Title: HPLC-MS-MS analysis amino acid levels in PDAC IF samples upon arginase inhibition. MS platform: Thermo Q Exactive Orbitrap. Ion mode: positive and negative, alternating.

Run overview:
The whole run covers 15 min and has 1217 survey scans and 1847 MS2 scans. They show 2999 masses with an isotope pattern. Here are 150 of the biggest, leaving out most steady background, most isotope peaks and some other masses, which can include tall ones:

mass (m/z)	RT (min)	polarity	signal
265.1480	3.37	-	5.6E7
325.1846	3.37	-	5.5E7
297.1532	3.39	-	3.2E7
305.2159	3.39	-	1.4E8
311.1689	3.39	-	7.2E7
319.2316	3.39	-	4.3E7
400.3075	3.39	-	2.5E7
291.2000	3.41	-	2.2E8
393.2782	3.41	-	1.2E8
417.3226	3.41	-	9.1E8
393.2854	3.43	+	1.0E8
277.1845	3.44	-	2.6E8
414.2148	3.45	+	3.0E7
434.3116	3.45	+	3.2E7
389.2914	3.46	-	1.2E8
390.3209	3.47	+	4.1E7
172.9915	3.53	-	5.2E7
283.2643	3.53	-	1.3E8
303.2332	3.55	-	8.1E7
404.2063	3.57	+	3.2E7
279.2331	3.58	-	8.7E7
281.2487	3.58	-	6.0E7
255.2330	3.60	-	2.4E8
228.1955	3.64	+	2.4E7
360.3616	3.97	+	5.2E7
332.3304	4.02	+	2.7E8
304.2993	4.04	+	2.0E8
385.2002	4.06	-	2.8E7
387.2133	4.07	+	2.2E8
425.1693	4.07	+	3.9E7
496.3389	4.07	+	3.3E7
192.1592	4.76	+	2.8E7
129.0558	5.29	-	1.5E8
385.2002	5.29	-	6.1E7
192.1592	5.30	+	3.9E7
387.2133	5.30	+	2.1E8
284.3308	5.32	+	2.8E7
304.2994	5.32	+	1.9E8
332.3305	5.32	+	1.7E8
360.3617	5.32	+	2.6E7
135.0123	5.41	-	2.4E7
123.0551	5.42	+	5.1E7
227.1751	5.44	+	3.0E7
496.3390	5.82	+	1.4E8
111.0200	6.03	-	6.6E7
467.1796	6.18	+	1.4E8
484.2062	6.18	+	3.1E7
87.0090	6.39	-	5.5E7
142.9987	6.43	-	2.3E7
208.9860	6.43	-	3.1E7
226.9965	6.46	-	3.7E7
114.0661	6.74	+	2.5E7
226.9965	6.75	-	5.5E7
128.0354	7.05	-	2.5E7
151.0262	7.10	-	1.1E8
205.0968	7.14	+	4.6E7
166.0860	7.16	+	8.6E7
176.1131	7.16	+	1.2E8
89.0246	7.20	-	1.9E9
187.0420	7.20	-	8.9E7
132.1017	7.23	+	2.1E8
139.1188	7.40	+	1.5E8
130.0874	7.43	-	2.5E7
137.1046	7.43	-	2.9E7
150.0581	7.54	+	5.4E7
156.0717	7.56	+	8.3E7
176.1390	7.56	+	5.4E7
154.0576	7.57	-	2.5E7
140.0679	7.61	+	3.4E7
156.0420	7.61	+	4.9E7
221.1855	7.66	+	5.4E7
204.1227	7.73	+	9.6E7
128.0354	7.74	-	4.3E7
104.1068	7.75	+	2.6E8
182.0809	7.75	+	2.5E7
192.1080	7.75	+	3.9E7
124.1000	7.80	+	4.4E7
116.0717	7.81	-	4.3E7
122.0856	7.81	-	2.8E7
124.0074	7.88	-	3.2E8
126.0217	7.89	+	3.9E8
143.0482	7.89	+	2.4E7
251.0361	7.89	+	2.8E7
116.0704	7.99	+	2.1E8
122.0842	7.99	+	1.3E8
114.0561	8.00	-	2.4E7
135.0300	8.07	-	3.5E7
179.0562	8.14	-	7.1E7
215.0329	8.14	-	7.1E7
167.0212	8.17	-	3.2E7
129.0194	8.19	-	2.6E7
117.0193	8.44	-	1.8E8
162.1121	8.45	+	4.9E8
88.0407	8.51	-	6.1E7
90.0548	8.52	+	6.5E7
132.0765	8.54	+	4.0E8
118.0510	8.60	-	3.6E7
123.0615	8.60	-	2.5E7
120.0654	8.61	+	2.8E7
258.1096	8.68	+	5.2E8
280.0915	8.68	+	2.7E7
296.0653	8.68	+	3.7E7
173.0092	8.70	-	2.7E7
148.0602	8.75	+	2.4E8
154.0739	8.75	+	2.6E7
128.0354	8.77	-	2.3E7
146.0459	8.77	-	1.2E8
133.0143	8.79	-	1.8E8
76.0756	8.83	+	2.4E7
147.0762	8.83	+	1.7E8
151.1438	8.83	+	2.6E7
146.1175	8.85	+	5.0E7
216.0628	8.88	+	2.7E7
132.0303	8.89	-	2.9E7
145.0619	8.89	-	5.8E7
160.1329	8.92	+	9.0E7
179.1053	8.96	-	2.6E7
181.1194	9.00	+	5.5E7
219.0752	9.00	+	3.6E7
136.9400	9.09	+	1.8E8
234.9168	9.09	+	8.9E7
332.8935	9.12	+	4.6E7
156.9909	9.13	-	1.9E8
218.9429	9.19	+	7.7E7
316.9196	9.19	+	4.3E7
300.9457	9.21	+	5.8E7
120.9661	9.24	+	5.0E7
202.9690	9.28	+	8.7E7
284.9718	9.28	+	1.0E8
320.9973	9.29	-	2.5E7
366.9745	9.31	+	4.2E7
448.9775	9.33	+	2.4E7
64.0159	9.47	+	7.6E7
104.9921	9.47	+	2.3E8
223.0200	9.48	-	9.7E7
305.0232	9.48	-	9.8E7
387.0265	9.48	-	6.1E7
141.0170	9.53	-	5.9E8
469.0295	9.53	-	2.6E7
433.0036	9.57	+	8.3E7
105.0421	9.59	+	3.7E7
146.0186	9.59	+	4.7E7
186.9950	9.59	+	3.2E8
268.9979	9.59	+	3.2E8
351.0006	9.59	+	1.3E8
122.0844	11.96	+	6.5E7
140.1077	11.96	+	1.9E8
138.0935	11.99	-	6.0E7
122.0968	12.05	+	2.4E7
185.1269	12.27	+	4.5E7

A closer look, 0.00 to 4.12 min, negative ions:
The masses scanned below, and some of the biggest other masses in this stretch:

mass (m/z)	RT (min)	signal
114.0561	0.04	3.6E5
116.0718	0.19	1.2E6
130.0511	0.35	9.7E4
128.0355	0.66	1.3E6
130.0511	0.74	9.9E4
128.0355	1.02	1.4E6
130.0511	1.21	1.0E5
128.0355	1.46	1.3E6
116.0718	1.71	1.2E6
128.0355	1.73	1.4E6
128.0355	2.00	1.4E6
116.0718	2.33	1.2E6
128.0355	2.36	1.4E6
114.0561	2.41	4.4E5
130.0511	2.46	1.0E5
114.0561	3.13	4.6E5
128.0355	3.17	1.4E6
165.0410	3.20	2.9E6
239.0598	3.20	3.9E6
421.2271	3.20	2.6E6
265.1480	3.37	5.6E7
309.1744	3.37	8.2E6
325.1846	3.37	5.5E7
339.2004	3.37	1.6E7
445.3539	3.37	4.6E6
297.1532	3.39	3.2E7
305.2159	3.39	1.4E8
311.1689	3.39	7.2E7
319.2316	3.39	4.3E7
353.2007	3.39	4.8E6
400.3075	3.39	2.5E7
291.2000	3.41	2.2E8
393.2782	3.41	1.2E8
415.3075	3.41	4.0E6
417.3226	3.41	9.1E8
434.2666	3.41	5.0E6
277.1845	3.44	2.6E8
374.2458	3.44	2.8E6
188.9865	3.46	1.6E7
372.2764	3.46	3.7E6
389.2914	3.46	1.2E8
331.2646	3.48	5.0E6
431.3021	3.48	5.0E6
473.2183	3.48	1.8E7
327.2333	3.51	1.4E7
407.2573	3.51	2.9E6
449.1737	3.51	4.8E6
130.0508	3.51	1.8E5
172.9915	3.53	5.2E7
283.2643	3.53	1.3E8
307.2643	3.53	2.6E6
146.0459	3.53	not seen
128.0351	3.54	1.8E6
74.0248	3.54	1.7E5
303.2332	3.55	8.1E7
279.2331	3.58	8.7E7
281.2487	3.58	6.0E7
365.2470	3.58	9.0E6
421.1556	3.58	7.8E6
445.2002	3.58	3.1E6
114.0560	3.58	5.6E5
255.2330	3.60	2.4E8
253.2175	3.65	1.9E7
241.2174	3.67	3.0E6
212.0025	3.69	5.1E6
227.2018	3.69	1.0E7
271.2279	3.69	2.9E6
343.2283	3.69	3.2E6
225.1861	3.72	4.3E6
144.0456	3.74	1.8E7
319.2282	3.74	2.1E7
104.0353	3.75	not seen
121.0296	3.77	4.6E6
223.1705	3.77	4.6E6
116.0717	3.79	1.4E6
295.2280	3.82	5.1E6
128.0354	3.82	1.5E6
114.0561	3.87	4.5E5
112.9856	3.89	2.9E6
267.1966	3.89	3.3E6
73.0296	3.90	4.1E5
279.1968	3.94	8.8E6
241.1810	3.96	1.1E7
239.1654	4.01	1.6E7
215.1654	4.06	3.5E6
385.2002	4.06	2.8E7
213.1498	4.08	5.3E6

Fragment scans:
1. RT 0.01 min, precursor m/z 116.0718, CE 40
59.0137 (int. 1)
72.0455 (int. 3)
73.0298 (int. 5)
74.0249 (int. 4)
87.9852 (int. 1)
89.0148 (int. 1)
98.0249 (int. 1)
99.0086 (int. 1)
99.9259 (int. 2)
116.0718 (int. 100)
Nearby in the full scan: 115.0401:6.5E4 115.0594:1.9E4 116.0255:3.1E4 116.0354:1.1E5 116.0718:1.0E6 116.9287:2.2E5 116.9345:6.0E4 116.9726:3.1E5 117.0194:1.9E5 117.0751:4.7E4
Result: Composition C5H10NO2-; not identified further. Confidence 1.00.
Peak formulas, by exact mass:
- 116.0718: precursor
- 74.0249: C2H4NO2-
- 73.0298: C3H5O2-
- 72.0455: C3H6NO-
- 59.0137: C2H3O2-

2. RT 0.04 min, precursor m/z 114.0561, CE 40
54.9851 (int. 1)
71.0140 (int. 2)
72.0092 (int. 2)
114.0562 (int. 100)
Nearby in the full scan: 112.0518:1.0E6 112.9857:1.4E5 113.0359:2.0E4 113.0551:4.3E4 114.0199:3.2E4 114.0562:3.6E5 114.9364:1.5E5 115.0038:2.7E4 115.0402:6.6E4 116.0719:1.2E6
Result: Composition C5H8NO2-; not identified further. Confidence 0.91.
Peak formulas, by exact mass:
- 114.0562: precursor
- 72.0092: C2H2NO2-
- 71.0140: C3H3O2-

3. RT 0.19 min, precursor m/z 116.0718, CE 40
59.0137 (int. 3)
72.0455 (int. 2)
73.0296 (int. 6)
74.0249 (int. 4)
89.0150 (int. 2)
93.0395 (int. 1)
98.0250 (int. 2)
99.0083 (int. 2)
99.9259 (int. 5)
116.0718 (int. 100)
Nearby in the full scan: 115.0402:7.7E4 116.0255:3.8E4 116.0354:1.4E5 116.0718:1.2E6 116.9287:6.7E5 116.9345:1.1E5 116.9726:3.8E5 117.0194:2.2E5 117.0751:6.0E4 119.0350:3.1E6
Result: Composition C5H10NO2-; not identified further. Confidence 1.00. Class: Carboxylic acids and derivatives.
Peak formulas, by exact mass:
- 116.0718: precursor
- 74.0249: C2H4NO2-
- 73.0296: C3H5O2-
- 72.0455: C3H6NO-
- 59.0137: C2H3O2-

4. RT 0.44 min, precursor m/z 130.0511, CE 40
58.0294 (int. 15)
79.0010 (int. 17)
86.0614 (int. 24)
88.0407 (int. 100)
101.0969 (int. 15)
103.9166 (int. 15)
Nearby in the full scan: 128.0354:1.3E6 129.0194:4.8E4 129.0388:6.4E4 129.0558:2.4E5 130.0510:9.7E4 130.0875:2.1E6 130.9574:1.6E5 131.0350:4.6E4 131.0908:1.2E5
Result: Composition C5H8NO3-; not identified further. Confidence 1.00. Class: Carboxylic acids and derivatives.
Peak formulas, by exact mass:
- 88.0407: C3H6NO2-
- 86.0614: C4H8NO-
- 58.0294: C2H4NO-

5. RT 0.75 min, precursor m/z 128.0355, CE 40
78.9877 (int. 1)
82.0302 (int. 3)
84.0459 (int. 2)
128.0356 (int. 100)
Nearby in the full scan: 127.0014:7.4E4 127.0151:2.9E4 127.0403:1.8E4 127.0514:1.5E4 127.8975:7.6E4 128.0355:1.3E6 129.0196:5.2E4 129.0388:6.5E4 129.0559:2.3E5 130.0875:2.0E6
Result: Composition C5H6NO3-; not identified further. Confidence 1.00.
Peak formulas, by exact mass:
- 128.0356: precursor
- 84.0459: C4H6NO-
- 82.0302: C4H4NO-

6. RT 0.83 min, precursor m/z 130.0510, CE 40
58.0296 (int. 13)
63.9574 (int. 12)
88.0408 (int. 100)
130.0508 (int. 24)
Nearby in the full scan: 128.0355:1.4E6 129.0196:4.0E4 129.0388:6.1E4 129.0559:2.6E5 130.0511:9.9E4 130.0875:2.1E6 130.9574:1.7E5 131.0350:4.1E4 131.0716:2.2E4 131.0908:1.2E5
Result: Composition C5H8NO3-; not identified further. Confidence 0.98.
Peak formulas, by exact mass:
- 130.0508: precursor
- 88.0408: C3H6NO2-
- 58.0296: C2H4NO-

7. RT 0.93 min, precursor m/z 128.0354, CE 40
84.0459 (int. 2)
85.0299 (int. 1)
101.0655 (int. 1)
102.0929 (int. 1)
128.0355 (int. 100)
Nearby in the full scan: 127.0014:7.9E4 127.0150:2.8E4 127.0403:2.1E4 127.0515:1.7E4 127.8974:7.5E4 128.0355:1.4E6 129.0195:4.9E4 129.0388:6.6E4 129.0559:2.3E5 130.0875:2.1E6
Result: Composition C5H6NO3-; not identified further. Confidence 0.94.
Peak formulas, by exact mass:
- 128.0355: precursor
- 85.0299: C4H5O2-
- 84.0459: C4H6NO-

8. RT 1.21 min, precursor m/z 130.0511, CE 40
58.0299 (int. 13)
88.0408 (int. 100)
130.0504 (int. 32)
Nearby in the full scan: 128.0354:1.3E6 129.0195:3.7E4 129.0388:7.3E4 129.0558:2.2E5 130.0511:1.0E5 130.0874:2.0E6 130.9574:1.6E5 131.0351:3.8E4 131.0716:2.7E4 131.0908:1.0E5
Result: Composition C5H8NO3-; not identified further. Confidence 1.00. Class: Carboxylic acids and derivatives.
Peak formulas, by exact mass:
- 130.0504: precursor
- 88.0408: C3H6NO2-
- 58.0299: C2H4NO-

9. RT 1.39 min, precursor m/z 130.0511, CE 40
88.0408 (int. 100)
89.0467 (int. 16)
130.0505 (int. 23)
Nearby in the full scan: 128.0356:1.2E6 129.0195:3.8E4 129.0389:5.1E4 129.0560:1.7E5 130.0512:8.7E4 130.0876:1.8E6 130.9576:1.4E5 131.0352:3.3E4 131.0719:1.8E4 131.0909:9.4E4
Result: Composition C5H8NO3-; not identified further. Confidence 1.00.
Peak formulas, by exact mass:
- 130.0505: precursor
- 88.0408: C3H6NO2-

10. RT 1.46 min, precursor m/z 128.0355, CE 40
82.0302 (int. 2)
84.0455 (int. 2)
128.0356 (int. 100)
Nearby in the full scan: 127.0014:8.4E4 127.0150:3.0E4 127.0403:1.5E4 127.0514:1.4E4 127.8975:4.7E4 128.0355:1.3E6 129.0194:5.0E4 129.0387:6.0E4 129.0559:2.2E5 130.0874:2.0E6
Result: Composition C5H6NO3-; not identified further. Confidence 1.00. Class: Carboxylic acids and derivatives.
Peak formulas, by exact mass:
- 128.0356: precursor
- 84.0455: C4H6NO-
- 82.0302: C4H4NO-

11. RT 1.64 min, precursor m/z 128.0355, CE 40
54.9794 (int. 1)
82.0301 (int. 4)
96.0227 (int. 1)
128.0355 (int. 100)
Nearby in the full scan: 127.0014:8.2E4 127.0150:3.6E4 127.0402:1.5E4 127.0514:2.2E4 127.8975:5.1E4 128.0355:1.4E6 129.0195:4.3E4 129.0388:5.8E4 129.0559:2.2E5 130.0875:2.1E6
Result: Composition C5H6NO3-; not identified further. Confidence 0.92.
Peak formulas, by exact mass:
- 128.0355: precursor
- 82.0301: C4H4NO-

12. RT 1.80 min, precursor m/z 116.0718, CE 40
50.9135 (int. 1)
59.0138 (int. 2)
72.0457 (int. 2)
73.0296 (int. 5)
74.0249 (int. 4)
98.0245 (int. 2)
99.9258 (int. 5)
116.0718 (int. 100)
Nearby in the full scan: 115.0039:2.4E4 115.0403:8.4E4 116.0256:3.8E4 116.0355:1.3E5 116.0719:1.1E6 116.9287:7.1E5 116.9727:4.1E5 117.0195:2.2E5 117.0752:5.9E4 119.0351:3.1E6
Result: Composition C5H10NO2-; not identified further. Confidence 1.00. Class: Carboxylic acids and derivatives.
Peak formulas, by exact mass:
- 116.0718: precursor
- 74.0249: C2H4NO2-
- 73.0296: C3H5O2-
- 72.0457: C3H6NO-
- 59.0138: C2H3O2-

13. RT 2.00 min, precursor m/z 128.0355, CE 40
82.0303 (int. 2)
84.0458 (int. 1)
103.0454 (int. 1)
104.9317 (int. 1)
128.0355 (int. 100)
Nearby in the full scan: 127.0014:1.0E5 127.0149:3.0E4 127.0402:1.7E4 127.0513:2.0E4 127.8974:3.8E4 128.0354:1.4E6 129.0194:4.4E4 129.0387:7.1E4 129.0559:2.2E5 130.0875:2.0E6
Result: Composition C5H6NO3-; not identified further. Confidence 0.99.
Peak formulas, by exact mass:
- 128.0355: precursor
- 84.0458: C4H6NO-
- 82.0303: C4H4NO-

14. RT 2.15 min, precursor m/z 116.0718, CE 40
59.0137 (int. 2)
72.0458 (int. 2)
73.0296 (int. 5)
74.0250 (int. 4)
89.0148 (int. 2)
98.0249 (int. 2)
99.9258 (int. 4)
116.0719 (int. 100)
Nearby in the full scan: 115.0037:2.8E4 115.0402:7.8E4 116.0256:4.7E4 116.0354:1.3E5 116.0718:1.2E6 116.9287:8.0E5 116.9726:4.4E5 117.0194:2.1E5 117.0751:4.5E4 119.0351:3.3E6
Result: Composition C5H10NO2-; not identified further. Confidence 1.00. Class: Carboxylic acids and derivatives.
Peak formulas, by exact mass:
- 116.0719: precursor
- 74.0250: C2H4NO2-
- 73.0296: C3H5O2-
- 72.0458: C3H6NO-
- 59.0137: C2H3O2-

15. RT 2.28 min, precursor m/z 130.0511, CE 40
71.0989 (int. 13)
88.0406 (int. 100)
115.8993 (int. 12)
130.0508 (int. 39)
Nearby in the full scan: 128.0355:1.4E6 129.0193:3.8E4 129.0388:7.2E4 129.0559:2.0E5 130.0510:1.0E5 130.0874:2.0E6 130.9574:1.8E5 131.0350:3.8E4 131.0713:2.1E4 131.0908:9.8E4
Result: Composition C5H8NO3-; not identified further. Confidence 0.97.
Peak formulas, by exact mass:
- 130.0508: precursor
- 88.0406: C3H6NO2-

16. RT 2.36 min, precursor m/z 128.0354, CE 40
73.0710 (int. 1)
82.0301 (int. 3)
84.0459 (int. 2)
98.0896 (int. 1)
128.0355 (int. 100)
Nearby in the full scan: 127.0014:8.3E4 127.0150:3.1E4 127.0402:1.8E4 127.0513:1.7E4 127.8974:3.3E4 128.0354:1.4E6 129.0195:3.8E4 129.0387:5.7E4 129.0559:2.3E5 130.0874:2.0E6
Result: Composition C5H6NO3-; not identified further. Confidence 1.00.
Peak formulas, by exact mass:
- 128.0355: precursor
- 84.0459: C4H6NO-
- 82.0301: C4H4NO-

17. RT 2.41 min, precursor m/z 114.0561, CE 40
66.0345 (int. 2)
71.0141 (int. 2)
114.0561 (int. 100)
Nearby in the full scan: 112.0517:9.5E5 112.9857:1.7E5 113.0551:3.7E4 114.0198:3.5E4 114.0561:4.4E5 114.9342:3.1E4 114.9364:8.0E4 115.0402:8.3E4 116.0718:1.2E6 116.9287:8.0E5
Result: C5H8NO2-; most likely C5H9NO2 as [M-H]-. No structure assigned. Confidence 0.99.
Possible structures for C5H9NO2 [M-H]- (probability):
- Proline, O=C(O)C1CCCN1 (0.14)
- 4-methylazetidine-2-carboxylic acid, CC1CC(C(=O)O)N1 (0.11)
- 3-aminocyclobutane-1-carboxylic acid, NC1CC(C(=O)O)C1 (0.08)
- 1-methylazetidine-2-carboxylic acid, CN1CCC1C(=O)O (0.04)
- 2-(ethenylamino)propanoic acid, C=CNC(C)C(=O)O (0.04)
- not listed (0.59)
Peak formulas, by exact mass:
- 114.0561: precursor
- 71.0141: C3H3O2-
- 66.0345: C4H4N-

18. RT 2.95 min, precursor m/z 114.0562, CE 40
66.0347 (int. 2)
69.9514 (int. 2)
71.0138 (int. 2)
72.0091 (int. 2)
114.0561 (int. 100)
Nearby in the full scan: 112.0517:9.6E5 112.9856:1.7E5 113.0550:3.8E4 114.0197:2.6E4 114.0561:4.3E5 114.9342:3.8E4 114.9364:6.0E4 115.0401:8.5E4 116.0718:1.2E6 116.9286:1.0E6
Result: Composition C5H8NO2-; not identified further. Confidence 0.93.
Peak formulas, by exact mass:
- 114.0561: precursor
- 72.0091: C2H2NO2-
- 71.0138: C3H3O2-
- 66.0347: C4H4N-

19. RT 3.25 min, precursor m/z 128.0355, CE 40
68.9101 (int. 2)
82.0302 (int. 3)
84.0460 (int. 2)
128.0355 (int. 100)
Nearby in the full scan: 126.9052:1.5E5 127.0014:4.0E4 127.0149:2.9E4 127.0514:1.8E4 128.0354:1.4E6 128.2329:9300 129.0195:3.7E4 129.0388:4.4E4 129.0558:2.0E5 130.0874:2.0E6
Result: Composition C5H6NO3-; not identified further. Confidence 0.92.
Peak formulas, by exact mass:
- 128.0355: precursor
- 84.0460: C4H6NO-
- 82.0302: C4H4NO-

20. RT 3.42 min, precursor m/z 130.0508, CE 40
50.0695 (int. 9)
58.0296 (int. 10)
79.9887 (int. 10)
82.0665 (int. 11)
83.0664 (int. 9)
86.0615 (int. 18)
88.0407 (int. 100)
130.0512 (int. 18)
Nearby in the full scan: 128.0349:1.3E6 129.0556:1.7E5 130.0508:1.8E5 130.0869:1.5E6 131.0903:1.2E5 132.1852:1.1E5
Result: Composition C5H8NO3-; not identified further. Confidence 1.00. Class: Carboxylic acids and derivatives.
Peak formulas, by exact mass:
- 130.0512: precursor
- 88.0407: C3H6NO2-
- 86.0615: C4H8NO-
- 58.0296: C2H4NO-

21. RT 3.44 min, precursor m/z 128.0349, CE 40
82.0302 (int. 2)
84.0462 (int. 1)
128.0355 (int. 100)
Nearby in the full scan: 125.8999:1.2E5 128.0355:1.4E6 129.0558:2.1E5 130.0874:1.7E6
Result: Composition C5H6NO3-; not identified further. Confidence 1.00. Class: Carboxylic acids and derivatives.
Peak formulas, by exact mass:
- 128.0355: precursor
- 84.0462: C4H6NO-
- 82.0302: C4H4NO-

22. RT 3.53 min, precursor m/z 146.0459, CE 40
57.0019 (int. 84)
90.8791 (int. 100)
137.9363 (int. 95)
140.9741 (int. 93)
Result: Ion formula probably C5H8NO4-. Some main peaks are unassigned, so the spectrum may be mixed.

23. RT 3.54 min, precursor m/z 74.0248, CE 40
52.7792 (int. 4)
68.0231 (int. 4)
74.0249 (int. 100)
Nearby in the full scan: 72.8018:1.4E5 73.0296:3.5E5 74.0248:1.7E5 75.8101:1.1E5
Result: Composition C2H4NO2-; not identified further. Possibly formed in the source.

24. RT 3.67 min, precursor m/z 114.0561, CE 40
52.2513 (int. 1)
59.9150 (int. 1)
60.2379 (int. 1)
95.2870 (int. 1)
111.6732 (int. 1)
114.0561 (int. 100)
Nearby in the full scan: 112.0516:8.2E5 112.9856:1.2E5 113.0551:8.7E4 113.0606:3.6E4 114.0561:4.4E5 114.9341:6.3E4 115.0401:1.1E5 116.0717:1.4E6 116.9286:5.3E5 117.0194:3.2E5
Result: Composition C5H8NO2-; not identified further. A better scan would help confirm this.

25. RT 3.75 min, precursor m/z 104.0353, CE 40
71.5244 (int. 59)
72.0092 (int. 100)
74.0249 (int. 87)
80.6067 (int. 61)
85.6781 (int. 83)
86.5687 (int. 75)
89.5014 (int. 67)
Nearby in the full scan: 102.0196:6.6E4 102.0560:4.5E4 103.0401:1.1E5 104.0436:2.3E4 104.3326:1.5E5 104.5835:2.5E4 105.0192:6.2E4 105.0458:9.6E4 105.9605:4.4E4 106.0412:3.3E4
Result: [M-H]- of C3H7NO3, probably SERINE, NC(CO)C(=O)O. Some main peaks are unassigned, so the spectrum may be mixed.

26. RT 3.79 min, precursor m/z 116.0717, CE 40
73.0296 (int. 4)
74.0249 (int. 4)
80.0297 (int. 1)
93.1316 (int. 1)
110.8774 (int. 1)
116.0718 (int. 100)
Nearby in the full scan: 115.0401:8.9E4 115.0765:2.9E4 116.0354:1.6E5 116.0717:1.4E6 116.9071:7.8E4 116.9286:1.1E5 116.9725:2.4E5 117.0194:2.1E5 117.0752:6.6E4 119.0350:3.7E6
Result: Composition C5H10NO2-; not identified further. Confidence 0.95.
Peak formulas, by exact mass:
- 116.0718: precursor
- 74.0249: C2H4NO2-
- 73.0296: C3H5O2-

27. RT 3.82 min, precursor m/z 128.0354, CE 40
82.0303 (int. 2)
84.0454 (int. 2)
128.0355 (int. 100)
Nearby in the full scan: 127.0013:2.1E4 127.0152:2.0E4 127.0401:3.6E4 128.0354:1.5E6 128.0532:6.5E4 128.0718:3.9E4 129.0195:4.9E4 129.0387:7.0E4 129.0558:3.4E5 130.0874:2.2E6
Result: Composition C5H6NO3-; not identified further. Confidence 1.00. Class: Carboxylic acids and derivatives.
Peak formulas, by exact mass:
- 128.0355: precursor
- 84.0454: C4H6NO-
- 82.0303: C4H4NO-

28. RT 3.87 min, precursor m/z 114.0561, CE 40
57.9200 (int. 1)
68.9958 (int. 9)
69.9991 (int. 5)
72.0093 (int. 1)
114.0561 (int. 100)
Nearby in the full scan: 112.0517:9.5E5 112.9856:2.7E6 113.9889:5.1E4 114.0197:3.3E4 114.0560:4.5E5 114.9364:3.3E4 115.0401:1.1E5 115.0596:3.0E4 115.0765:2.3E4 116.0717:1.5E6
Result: Composition C5H8NO2-; not identified further.

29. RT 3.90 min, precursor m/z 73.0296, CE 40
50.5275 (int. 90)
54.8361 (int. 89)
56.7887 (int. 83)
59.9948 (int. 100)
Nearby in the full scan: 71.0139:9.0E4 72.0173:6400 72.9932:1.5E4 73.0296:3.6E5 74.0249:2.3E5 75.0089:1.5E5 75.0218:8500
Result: Ion formula probably C3H5O2-. Possibly formed in the source. Some main peaks are unassigned, so the spectrum may be mixed.

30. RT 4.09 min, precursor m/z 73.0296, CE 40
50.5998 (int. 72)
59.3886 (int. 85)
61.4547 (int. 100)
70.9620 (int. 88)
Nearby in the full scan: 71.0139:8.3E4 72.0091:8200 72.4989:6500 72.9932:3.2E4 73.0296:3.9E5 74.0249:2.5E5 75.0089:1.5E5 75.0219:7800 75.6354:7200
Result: Ion formula probably C3H5O2-. Possibly formed in the source. Some main peaks are unassigned, so the spectrum may be mixed.

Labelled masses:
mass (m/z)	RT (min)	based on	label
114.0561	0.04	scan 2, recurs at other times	C5H8NO2- (perhaps background, or a peak's tail)
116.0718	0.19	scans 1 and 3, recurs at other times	C5H10NO2- (perhaps background, or a peak's tail)
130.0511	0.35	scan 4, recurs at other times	C5H8NO3- (perhaps background, or a peak's tail)
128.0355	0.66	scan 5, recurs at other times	C5H6NO3- (perhaps background, or a peak's tail)
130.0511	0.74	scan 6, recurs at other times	C5H8NO3- (perhaps background, or a peak's tail)
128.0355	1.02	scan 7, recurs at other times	C5H6NO3- (perhaps background, or a peak's tail)
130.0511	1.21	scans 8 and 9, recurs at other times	C5H8NO3- (perhaps background, or a peak's tail)
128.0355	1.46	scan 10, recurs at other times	C5H6NO3- (perhaps background, or a peak's tail)
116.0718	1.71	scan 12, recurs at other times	C5H10NO2- (perhaps background, or a peak's tail)
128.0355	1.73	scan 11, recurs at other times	C5H6NO3- (perhaps background, or a peak's tail)
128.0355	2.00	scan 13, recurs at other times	C5H6NO3- (perhaps background, or a peak's tail)
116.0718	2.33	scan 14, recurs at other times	C5H10NO2- (perhaps background, or a peak's tail)
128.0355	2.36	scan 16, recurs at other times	C5H6NO3- (perhaps background, or a peak's tail)
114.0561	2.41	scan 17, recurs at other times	probably C5H9NO2 [M-H]- (perhaps background, or a peak's tail)
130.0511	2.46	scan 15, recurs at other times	C5H8NO3- (perhaps background, or a peak's tail)
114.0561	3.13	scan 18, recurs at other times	C5H8NO2- (perhaps background, or a peak's tail)
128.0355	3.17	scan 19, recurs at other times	C5H6NO3- (perhaps background, or a peak's tail)
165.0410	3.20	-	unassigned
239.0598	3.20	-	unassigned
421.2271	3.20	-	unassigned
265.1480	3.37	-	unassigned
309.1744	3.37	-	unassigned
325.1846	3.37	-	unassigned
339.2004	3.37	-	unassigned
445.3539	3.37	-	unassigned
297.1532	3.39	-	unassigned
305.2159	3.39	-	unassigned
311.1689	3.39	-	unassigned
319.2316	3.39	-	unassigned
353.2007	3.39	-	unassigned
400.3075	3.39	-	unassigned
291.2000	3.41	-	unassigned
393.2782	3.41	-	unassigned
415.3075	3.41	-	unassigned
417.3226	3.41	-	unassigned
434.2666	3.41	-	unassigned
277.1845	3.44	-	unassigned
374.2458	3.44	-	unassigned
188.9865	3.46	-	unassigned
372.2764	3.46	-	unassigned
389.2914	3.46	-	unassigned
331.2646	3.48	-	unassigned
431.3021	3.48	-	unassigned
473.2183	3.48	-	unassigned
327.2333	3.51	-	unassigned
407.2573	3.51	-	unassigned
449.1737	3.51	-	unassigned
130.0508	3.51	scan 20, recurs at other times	C5H8NO3- (perhaps background, or a peak's tail)
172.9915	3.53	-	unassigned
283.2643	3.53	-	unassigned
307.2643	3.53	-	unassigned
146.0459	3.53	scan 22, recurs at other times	tentatively C5H8NO4- (the spectrum may be mixed) (not in the survey scan, so doubtful) (perhaps background, or a peak's tail)
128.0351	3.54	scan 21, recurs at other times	C5H6NO3- (perhaps background, or a peak's tail)
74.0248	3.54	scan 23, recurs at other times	probably C2H4NO2- (perhaps background, or a peak's tail)
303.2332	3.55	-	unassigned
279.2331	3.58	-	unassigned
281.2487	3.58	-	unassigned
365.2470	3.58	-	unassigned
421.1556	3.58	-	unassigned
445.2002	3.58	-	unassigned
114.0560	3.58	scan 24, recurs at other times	probably C5H8NO2- (perhaps background, or a peak's tail)
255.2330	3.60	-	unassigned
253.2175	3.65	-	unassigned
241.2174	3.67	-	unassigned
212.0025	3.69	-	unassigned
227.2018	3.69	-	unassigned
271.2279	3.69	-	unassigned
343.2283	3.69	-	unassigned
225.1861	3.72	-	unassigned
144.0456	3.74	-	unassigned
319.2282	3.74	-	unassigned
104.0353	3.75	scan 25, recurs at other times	likely SERINE, C3H7NO3 [M-H]- (the spectrum may be mixed) (not in the survey scan, so doubtful) (perhaps background, or a peak's tail)
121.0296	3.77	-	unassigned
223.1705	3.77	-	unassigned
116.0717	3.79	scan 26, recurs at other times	C5H10NO2- (perhaps background, or a peak's tail)
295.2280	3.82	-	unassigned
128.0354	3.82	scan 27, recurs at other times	C5H6NO3- (perhaps background, or a peak's tail)
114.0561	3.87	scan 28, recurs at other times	probably C5H8NO2- (perhaps background, or a peak's tail)
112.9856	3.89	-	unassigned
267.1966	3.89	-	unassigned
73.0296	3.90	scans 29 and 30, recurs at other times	tentatively C3H5O2- (the spectrum may be mixed) (perhaps background, or a peak's tail)
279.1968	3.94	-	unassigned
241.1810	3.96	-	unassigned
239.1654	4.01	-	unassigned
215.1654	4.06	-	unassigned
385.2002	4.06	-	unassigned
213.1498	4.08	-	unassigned